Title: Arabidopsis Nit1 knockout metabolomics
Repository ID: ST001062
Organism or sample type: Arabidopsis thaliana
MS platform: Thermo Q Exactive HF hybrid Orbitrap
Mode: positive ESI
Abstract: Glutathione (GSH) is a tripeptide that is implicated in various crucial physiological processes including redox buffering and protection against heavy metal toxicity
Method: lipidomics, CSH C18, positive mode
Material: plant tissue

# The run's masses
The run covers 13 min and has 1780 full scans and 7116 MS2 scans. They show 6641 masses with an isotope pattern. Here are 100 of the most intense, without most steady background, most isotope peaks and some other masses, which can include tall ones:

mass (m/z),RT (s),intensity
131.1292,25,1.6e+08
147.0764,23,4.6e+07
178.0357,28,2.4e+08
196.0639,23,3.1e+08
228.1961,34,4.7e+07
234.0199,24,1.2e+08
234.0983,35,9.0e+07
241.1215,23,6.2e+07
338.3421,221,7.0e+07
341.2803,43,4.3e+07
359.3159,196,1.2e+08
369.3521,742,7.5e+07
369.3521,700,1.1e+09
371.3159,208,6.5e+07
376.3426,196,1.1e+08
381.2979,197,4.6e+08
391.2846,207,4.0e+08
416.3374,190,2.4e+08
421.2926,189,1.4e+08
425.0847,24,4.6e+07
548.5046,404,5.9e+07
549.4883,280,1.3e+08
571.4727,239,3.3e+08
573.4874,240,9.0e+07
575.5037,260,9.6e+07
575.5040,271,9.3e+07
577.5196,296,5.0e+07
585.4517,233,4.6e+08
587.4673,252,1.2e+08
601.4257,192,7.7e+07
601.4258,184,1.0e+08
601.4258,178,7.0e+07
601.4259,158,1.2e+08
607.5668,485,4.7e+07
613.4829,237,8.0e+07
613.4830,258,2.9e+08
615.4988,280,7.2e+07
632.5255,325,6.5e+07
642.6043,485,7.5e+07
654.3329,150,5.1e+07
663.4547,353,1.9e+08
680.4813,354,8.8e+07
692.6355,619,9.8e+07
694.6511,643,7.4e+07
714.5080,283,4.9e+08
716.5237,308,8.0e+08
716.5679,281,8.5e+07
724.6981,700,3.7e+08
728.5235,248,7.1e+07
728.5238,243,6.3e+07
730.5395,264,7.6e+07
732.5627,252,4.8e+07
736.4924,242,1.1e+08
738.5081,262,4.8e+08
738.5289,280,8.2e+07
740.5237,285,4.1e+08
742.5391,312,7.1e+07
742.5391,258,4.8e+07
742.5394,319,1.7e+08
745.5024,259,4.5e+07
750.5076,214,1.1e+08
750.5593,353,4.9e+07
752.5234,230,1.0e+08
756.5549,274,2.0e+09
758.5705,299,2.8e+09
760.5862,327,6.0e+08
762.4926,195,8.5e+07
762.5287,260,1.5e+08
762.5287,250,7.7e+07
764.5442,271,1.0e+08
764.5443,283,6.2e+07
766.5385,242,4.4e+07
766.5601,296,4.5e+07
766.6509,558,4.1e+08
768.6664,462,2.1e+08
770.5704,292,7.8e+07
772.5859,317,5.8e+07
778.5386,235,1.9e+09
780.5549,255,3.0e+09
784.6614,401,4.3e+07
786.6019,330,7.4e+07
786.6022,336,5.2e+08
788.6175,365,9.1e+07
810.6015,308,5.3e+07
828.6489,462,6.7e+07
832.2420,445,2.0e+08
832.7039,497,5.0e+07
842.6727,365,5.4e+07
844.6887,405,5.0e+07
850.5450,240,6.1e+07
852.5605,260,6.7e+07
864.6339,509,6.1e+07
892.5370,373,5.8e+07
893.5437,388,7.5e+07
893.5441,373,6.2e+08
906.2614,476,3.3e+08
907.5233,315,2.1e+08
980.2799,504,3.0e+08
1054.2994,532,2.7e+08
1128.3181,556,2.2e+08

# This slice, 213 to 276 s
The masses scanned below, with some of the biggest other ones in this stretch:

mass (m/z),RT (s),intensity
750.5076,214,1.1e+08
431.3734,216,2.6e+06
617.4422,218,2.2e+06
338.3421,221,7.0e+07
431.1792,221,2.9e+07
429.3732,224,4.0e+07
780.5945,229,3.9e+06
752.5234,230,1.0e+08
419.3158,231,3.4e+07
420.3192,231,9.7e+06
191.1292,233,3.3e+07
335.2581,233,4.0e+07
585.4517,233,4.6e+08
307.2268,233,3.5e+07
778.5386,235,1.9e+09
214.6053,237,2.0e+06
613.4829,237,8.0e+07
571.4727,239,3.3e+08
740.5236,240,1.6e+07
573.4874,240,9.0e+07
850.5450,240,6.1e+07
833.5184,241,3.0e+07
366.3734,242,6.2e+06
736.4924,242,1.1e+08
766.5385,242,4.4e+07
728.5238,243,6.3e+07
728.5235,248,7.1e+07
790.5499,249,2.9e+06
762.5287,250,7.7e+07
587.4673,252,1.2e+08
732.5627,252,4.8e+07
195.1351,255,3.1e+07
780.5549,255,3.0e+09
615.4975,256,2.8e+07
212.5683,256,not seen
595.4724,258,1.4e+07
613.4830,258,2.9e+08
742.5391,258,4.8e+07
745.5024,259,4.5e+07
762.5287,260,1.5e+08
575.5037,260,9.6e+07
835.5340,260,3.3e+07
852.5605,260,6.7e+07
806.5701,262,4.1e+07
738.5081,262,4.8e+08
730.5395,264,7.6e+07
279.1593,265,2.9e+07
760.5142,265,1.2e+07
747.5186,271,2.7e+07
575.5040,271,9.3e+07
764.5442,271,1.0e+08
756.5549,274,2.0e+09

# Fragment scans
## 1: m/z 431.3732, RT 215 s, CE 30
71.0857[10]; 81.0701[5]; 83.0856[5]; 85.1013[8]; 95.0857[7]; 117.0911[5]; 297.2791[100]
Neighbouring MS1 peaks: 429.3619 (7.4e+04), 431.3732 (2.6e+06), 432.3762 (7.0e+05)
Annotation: C25H51O5+; most likely C25H50O5 as [M+H]+. No structure assigned. (p = 0.99). Class: Fatty Acyls.
Annotated peaks:
  m/z 71.0857 C5H11+
  m/z 81.0701 C6H9+
  m/z 83.0856 C6H11+
  m/z 85.1013 C6H13+
  m/z 95.0857 C7H11+
  m/z 117.0911 C6H13O2+
  m/z 297.2791 C19H37O2+
Possible structures for C25H50O5 [M+H]+ (probability):
  CCCCCCCCCCCCCCCC(=O)OCC(C)OCC(C)OCC(C)O (in silico): 0.14
  CCCCCCCCCCCCCCCC(=O)OC(C)COC(C)COC(C)CO: 0.08
  not listed: 0.78

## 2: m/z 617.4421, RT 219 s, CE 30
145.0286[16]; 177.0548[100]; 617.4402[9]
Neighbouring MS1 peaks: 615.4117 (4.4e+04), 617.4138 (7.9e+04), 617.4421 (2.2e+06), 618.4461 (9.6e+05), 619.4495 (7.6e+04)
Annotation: [M+H]+ of C37H60O7; a weak lead is COc1cc(C=CC(=O)OCC2COC(=O)CCCCCCCCCCCCCCCCCCCCCCCO2)ccc1O or something close to it. (p = 0.51).
Annotated peaks:
  m/z 145.0286 C9H5O2+
  m/z 177.0548 C10H9O3+
  m/z 617.4402 precursor
Possible structures (probability):
  COc1cc(C=CC(=O)OCC2COC(=O)CCCCCCCCCCCCCCCCCCCCCCCO2)ccc1O as [M+H]+: 0.32
  COc1cc(C=CC(=O)OCCCCCCCCCCCCCCCCCCCCCCCC(=O)OCC(O)CO)ccc1O as [M+H-H2O]+: 0.09
  not listed: 0.59

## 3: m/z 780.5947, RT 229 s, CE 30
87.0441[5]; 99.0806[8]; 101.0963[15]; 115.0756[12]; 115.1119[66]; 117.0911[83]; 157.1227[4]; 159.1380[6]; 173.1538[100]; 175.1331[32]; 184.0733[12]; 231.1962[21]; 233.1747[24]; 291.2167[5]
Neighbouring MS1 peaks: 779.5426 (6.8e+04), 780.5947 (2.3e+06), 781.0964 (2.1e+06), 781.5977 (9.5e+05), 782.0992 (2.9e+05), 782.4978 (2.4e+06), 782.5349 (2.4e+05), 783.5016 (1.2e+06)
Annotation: Fragments with one fitting formula: 173.1538 C10H21O2+, 159.1380 C9H19O2+, 117.0911 C6H13O2+, 115.1119 C7H15O+, 115.0756 C6H11O2+, 101.0963 C6H13O+, 99.0806 C6H11O+, 87.0441 C4H7O2+.

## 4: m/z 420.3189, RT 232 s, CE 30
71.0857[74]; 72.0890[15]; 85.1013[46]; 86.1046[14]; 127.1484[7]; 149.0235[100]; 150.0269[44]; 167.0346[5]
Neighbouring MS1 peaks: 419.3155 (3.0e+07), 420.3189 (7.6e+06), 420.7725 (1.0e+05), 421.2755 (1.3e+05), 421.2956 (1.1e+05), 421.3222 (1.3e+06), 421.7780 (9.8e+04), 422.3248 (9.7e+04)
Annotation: Fragments with one fitting formula: 127.1484 C9H19+, 85.1013 C6H13+, 71.0857 C5H11+.

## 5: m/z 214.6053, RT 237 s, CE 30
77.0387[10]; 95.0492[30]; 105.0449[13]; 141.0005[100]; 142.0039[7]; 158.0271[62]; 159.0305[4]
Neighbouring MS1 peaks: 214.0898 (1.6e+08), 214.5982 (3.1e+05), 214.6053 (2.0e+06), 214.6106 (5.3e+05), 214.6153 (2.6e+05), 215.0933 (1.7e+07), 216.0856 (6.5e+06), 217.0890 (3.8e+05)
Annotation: Not annotated. The spectrum may be mixed.

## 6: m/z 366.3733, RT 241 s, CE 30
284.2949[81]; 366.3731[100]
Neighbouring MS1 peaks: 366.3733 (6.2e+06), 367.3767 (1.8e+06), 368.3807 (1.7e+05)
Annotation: C24H48NO+; most likely C24H47NO as [M+H]+. No structure assigned. (p = 0.82).
Annotated peaks:
  m/z 284.2949 C18H38NO+ loss of C6H10
  m/z 366.3731 precursor
Possible structures for C24H47NO [M+H]+ (probability):
  N-cyclohexyloctadecanamide, CCCCCCCCCCCCCCCCCC(=O)NC1CCCCC1: 0.46
  not listed: 0.54

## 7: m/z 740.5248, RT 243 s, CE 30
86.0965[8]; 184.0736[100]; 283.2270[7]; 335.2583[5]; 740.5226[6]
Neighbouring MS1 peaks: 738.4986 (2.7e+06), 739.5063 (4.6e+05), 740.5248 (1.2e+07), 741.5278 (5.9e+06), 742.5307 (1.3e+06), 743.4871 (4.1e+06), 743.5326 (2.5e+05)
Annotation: Ion formula C41H75NO8P+; adduct and structure open. (p = 1.00).
Annotated peaks:
  m/z 86.0965 C5H12N+
  m/z 184.0736 C5H15NO4P+
  m/z 283.2270 C17H31O3+
  m/z 335.2583 C21H35O3+
  m/z 740.5226 precursor

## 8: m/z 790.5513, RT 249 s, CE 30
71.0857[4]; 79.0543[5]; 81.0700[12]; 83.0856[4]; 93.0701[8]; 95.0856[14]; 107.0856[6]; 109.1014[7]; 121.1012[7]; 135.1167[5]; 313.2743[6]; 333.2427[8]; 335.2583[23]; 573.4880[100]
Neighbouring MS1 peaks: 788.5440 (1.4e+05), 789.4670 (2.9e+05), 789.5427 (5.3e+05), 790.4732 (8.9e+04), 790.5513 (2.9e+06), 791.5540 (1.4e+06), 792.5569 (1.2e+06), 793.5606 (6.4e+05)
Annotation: Fragments with one fitting formula: 121.1012 C9H13+, 109.1014 C8H13+, 107.0856 C8H11+, 95.0856 C7H11+, 93.0701 C7H9+, 81.0700 C6H9+, 79.0543 C6H7+.

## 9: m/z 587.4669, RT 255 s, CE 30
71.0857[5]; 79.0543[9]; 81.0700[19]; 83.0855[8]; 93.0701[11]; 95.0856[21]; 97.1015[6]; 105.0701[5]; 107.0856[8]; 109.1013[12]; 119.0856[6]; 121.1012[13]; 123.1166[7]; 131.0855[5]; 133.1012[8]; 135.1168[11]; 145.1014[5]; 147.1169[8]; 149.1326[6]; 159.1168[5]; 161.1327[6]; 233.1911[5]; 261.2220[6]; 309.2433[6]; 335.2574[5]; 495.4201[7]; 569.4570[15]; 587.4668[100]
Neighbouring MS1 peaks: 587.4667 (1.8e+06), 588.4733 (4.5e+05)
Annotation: Tentative composition C37H63O5+. (p = 0.88).
Annotated peaks:
  m/z 71.0857 C5H11+
  m/z 79.0543 C6H7+
  m/z 81.0700 C6H9+
  m/z 83.0855 C6H11+
  m/z 93.0701 C7H9+
  m/z 95.0856 C7H11+
  m/z 97.1015 C7H13+
  m/z 105.0701 C8H9+
  m/z 107.0856 C8H11+
  m/z 109.1013 C8H13+
  m/z 119.0856 C9H11+
  m/z 121.1012 C9H13+
  m/z 123.1166 C9H15+
  m/z 131.0855 C10H11+
  m/z 133.1012 C10H13+
  m/z 135.1168 C10H15+
  m/z 145.1014 C11H13+
  m/z 147.1169 C11H15+
  m/z 149.1326 C11H17+
  m/z 159.1168 C12H15+
  m/z 161.1327 C12H17+
  m/z 233.1911 C16H25O+
  m/z 261.2220 C18H29O+
  m/z 309.2433 C19H33O3+
  m/z 335.2574 C21H35O3+
  m/z 495.4201 C34H55O2+ loss of C3H8O3
  m/z 569.4570 C37H61O4+ loss of H2O
  m/z 587.4668 precursor

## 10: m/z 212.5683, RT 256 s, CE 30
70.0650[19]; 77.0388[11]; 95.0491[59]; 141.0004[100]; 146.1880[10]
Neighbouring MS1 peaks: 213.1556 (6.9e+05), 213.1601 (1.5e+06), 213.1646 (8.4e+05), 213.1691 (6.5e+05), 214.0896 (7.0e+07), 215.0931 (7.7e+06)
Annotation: Not annotated.

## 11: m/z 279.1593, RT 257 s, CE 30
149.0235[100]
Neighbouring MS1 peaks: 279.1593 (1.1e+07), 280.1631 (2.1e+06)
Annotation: [M+H]+ of C16H22O4; a weak lead is Dibutyl phthalate, CCCCOC(=O)c1ccccc1C(=O)OCCCC or something close to it. (p = 0.64).
Annotated peaks:
  m/z 149.0235 C8H5O3+
Possible structures for C16H22O4 [M+H]+ (probability):
  Dibutyl phthalate, CCCCOC(=O)c1ccccc1C(=O)OCCCC: 0.47
  Diisobutyl phthalate, CC(C)COC(=O)c1ccccc1C(=O)OCC(C)C: 0.08
  Octyl hydrogen phthalate, CCCCCCCCOC(=O)c1ccccc1C(=O)O: 0.06
  MEHP, CCCCC(CC)COC(=O)c1ccccc1C(=O)O: 0.04
  not listed: 0.35

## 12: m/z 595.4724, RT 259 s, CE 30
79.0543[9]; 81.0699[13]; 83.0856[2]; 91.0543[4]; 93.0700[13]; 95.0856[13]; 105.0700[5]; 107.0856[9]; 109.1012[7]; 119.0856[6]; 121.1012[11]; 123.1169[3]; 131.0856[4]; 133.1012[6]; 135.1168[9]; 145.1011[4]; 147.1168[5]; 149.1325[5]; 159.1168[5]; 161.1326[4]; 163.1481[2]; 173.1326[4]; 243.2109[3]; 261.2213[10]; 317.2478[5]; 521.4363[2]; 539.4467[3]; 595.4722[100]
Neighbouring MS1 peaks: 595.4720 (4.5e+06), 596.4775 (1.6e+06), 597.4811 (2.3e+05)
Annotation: Tentative composition C39H63O4+.
Annotated peaks:
  m/z 79.0543 C6H7+
  m/z 81.0699 C6H9+
  m/z 83.0856 C6H11+
  m/z 91.0543 C7H7+
  m/z 93.0700 C7H9+
  m/z 95.0856 C7H11+
  m/z 105.0700 C8H9+
  m/z 107.0856 C8H11+
  m/z 109.1012 C8H13+
  m/z 119.0856 C9H11+
  m/z 121.1012 C9H13+
  m/z 123.1169 C9H15+
  m/z 131.0856 C10H11+
  m/z 133.1012 C10H13+
  m/z 135.1168 C10H15+
  m/z 145.1011 C11H13+
  m/z 147.1168 C11H15+
  m/z 149.1325 C11H17+
  m/z 159.1168 C12H15+
  m/z 161.1326 C12H17+
  m/z 163.1481 C12H19+
  m/z 173.1326 C13H17+
  m/z 243.2109 C18H27+
  m/z 261.2213 C18H29O+
  m/z 317.2478 C21H33O2+
  m/z 521.4363 C36H57O2+ loss of C3H6O2
  m/z 539.4467 C36H59O3+ loss of C3H4O
  m/z 595.4722 precursor

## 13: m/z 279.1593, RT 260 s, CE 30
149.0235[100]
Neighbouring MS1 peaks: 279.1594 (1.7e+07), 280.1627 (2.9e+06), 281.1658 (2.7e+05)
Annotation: [M+H]+ of C16H22O4; a weak lead is Dibutyl phthalate, CCCCOC(=O)c1ccccc1C(=O)OCCCC or something close to it. (p = 0.61).
Annotated peaks:
  m/z 149.0235 C8H5O3+
Possible structures for C16H22O4 [M+H]+ (probability):
  Dibutyl phthalate, CCCCOC(=O)c1ccccc1C(=O)OCCCC: 0.47
  Diisobutyl phthalate, CC(C)COC(=O)c1ccccc1C(=O)OCC(C)C: 0.07
  Octyl hydrogen phthalate, CCCCCCCCOC(=O)c1ccccc1C(=O)O: 0.05
  not listed: 0.41

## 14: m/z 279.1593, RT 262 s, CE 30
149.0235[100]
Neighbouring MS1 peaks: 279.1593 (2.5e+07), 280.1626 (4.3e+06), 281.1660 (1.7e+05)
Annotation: [M+H]+ of C16H22O4; a weak lead is Dibutyl phthalate, CCCCOC(=O)c1ccccc1C(=O)OCCCC or something close to it. (p = 0.61).
Annotated peaks:
  m/z 149.0235 C8H5O3+
Possible structures for C16H22O4 [M+H]+ (probability):
  Dibutyl phthalate, CCCCOC(=O)c1ccccc1C(=O)OCCCC: 0.48
  Diisobutyl phthalate, CC(C)COC(=O)c1ccccc1C(=O)OCC(C)C: 0.07
  Octyl hydrogen phthalate, CCCCCCCCOC(=O)c1ccccc1C(=O)O: 0.06
  MEHP, CCCCC(CC)COC(=O)c1ccccc1C(=O)O: 0.04
  not listed: 0.35

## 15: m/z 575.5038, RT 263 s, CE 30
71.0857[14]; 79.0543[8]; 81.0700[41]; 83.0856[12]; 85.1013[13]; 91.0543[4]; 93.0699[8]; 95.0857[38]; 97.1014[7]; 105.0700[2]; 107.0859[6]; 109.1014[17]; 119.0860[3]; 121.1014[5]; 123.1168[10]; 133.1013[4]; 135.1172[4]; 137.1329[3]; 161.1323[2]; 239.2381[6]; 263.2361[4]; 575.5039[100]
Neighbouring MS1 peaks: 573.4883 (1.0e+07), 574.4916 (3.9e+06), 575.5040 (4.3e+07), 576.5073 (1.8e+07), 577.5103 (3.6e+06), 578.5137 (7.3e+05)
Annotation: Tentative composition C37H67O4+. This spectrum alone may not be enough to confirm it. (p = 0.81).
Annotated peaks:
  m/z 71.0857 C5H11+
  m/z 79.0543 C6H7+
  m/z 81.0700 C6H9+
  m/z 83.0856 C6H11+
  m/z 85.1013 C6H13+
  m/z 91.0543 C7H7+
  m/z 93.0699 C7H9+
  m/z 95.0857 C7H11+
  m/z 97.1014 C7H13+
  m/z 105.0700 C8H9+
  m/z 107.0859 C8H11+
  m/z 109.1014 C8H13+
  m/z 119.0860 C9H11+
  m/z 121.1014 C9H13+
  m/z 123.1168 C9H15+
  m/z 133.1013 C10H13+
  m/z 135.1172 C10H15+
  m/z 137.1329 C10H17+
  m/z 161.1323 C12H17+
  m/z 239.2381 C16H31O+
  m/z 575.5039 precursor

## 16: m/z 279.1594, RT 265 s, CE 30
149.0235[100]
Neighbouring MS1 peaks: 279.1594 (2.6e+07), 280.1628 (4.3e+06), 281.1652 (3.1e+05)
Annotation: [M+H]+ of C16H22O4; a weak lead is Dibutyl phthalate, CCCCOC(=O)c1ccccc1C(=O)OCCCC or something close to it. (p = 0.64).
Annotated peaks:
  m/z 149.0235 C8H5O3+
Possible structures for C16H22O4 [M+H]+ (probability):
  Dibutyl phthalate, CCCCOC(=O)c1ccccc1C(=O)OCCCC: 0.48
  Diisobutyl phthalate, CC(C)COC(=O)c1ccccc1C(=O)OCC(C)C: 0.07
  Octyl hydrogen phthalate, CCCCCCCCOC(=O)c1ccccc1C(=O)O: 0.05
  MEHP, CCCCC(CC)COC(=O)c1ccccc1C(=O)O: 0.04
  not listed: 0.36

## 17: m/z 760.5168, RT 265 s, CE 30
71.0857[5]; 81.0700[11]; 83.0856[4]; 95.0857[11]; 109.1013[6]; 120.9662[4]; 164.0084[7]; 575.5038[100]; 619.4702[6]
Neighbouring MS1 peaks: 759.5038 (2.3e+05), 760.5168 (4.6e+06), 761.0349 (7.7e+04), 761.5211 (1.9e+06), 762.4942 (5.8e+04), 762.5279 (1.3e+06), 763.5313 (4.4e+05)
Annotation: Ion formula C40H75NO10P+; adduct and structure open. (p = 1.00). Class: Glycerophospholipids.
Annotated peaks:
  m/z 71.0857 C5H11+
  m/z 81.0700 C6H9+
  m/z 83.0856 C6H11+
  m/z 95.0857 C7H11+
  m/z 109.1013 C8H13+
  m/z 575.5038 C37H67O4+
  m/z 619.4702 C34H68O7P+

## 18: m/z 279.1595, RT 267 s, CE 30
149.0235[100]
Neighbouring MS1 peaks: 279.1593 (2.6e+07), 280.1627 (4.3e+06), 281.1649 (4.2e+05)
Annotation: [M+H]+ of C16H22O4; a weak lead is Dibutyl phthalate, CCCCOC(=O)c1ccccc1C(=O)OCCCC or something close to it. (p = 0.61).
Annotated peaks:
  m/z 149.0235 C8H5O3+
Possible structures for C16H22O4 [M+H]+ (probability):
  Dibutyl phthalate, CCCCOC(=O)c1ccccc1C(=O)OCCCC: 0.47
  Diisobutyl phthalate, CC(C)COC(=O)c1ccccc1C(=O)OCC(C)C: 0.07
  Octyl hydrogen phthalate, CCCCCCCCOC(=O)c1ccccc1C(=O)O: 0.05
  MEHP, CCCCC(CC)COC(=O)c1ccccc1C(=O)O: 0.04
  not listed: 0.37

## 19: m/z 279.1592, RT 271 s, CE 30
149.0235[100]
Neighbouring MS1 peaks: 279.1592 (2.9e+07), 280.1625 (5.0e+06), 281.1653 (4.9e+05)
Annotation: [M+H]+ of C16H22O4; a weak lead is Dibutyl phthalate, CCCCOC(=O)c1ccccc1C(=O)OCCCC or something close to it. (p = 0.61).
Annotated peaks:
  m/z 149.0235 C8H5O3+
Possible structures for C16H22O4 [M+H]+ (probability):
  Dibutyl phthalate, CCCCOC(=O)c1ccccc1C(=O)OCCCC: 0.47
  Diisobutyl phthalate, CC(C)COC(=O)c1ccccc1C(=O)OCC(C)C: 0.07
  Octyl hydrogen phthalate, CCCCCCCCOC(=O)c1ccccc1C(=O)O: 0.06
  MEHP, CCCCC(CC)COC(=O)c1ccccc1C(=O)O: 0.04
  not listed: 0.36

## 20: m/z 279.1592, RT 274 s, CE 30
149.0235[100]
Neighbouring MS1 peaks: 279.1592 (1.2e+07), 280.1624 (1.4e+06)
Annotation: Likely Dibutyl phthalate, CCCCOC(=O)c1ccccc1C(=O)OCCCC or a close isomer (C16H22O4, [M+H]+). (p = 0.81).
Annotated peaks:
  m/z 149.0235 C8H5O3+
Possible structures for C16H22O4 [M+H]+ (probability):
  Dibutyl phthalate, CCCCOC(=O)c1ccccc1C(=O)OCCCC: 0.47
  Diisobutyl phthalate, CC(C)COC(=O)c1ccccc1C(=O)OCC(C)C: 0.08
  Octyl hydrogen phthalate, CCCCCCCCOC(=O)c1ccccc1C(=O)O: 0.06
  MEHP, CCCCC(CC)COC(=O)c1ccccc1C(=O)O: 0.04
  not listed: 0.35

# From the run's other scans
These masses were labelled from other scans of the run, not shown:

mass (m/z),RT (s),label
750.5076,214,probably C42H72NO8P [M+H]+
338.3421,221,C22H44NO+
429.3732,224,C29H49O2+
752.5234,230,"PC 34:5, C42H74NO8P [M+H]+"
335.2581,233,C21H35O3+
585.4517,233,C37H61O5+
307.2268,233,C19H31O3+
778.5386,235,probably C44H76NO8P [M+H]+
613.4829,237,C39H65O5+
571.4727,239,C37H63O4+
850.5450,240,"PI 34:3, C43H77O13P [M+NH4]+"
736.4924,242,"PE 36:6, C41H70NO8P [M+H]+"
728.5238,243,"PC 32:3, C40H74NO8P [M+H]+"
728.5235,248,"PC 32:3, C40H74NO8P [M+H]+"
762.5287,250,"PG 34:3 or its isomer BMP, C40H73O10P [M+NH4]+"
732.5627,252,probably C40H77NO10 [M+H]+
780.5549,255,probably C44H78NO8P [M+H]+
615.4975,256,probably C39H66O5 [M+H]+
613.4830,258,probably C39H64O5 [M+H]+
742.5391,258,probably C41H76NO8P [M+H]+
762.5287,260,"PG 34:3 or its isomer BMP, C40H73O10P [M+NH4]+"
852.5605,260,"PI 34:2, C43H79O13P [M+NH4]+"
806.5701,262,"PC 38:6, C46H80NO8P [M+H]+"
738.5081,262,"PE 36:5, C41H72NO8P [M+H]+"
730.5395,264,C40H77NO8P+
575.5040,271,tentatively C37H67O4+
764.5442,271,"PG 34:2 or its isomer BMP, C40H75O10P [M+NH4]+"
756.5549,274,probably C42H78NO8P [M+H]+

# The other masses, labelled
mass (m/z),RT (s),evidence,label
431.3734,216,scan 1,probably C25H50O5 [M+H]+
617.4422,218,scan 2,"tentatively COc1cc(C=CC(=O)OCC2COC(=O)CCCCCCCCCCCCCCCCCCCCCCCO2)ccc1O or an isomer, C37H60O7 [M+H]+"
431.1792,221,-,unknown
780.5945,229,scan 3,unknown
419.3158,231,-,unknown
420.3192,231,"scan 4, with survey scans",probably an isotope peak of 419.3158
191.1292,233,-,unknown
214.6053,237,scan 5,unknown
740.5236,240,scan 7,C41H75NO8P+
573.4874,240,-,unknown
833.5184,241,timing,probably [M+H]+ of the molecule that gives 850.5450 (PI 34:3)
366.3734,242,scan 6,probably C24H47NO [M+H]+
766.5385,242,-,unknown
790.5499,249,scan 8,unknown
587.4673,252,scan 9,tentatively C37H63O5+
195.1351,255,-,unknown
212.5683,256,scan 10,unknown
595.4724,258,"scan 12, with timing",probably [M+H-H2O]+ of the molecule that gives 613.4830 (C39H64O5)
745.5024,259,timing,probably [M+H]+ of the molecule that gives 762.5287 (PG 34:3 or its isomer BMP)
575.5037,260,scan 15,tentatively C37H67O4+
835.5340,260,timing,probably [M+H]+ of the molecule that gives 852.5605 (PI 34:2)
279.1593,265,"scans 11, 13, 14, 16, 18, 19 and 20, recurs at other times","likely Dibutyl phthalate or an isomer, C16H22O4 [M+H]+, usually a lab contaminant (perhaps background, or a peak's tail)"
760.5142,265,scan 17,C40H75NO10P+
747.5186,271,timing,probably [M+H]+ of the molecule that gives 764.5442 (PG 34:2 or its isomer BMP)

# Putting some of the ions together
- At 240 s, 2 masses probably come from one molecule, PI 34:3 (C43H77O13P): 850.5450 [M+NH4]+ and 833.5184 [M+H]+.
- At 258 s, 2 masses probably come from one molecule, C39H64O5: 613.4830 [M+H]+ and 595.4724 [M+H-H2O]+.
- At 260 s, 2 masses probably come from one molecule, PG 34:3 or its isomer BMP (C40H73O10P): 762.5287 [M+NH4]+ and 745.5024 [M+H]+.
- At 260 s, 2 masses probably come from one molecule, PI 34:2 (C43H79O13P): 852.5605 [M+NH4]+ and 835.5340 [M+H]+.
- At 271 s, 2 masses probably come from one molecule, PG 34:2 or its isomer BMP (C40H75O10P): 764.5442 [M+NH4]+ and 747.5186 [M+H]+.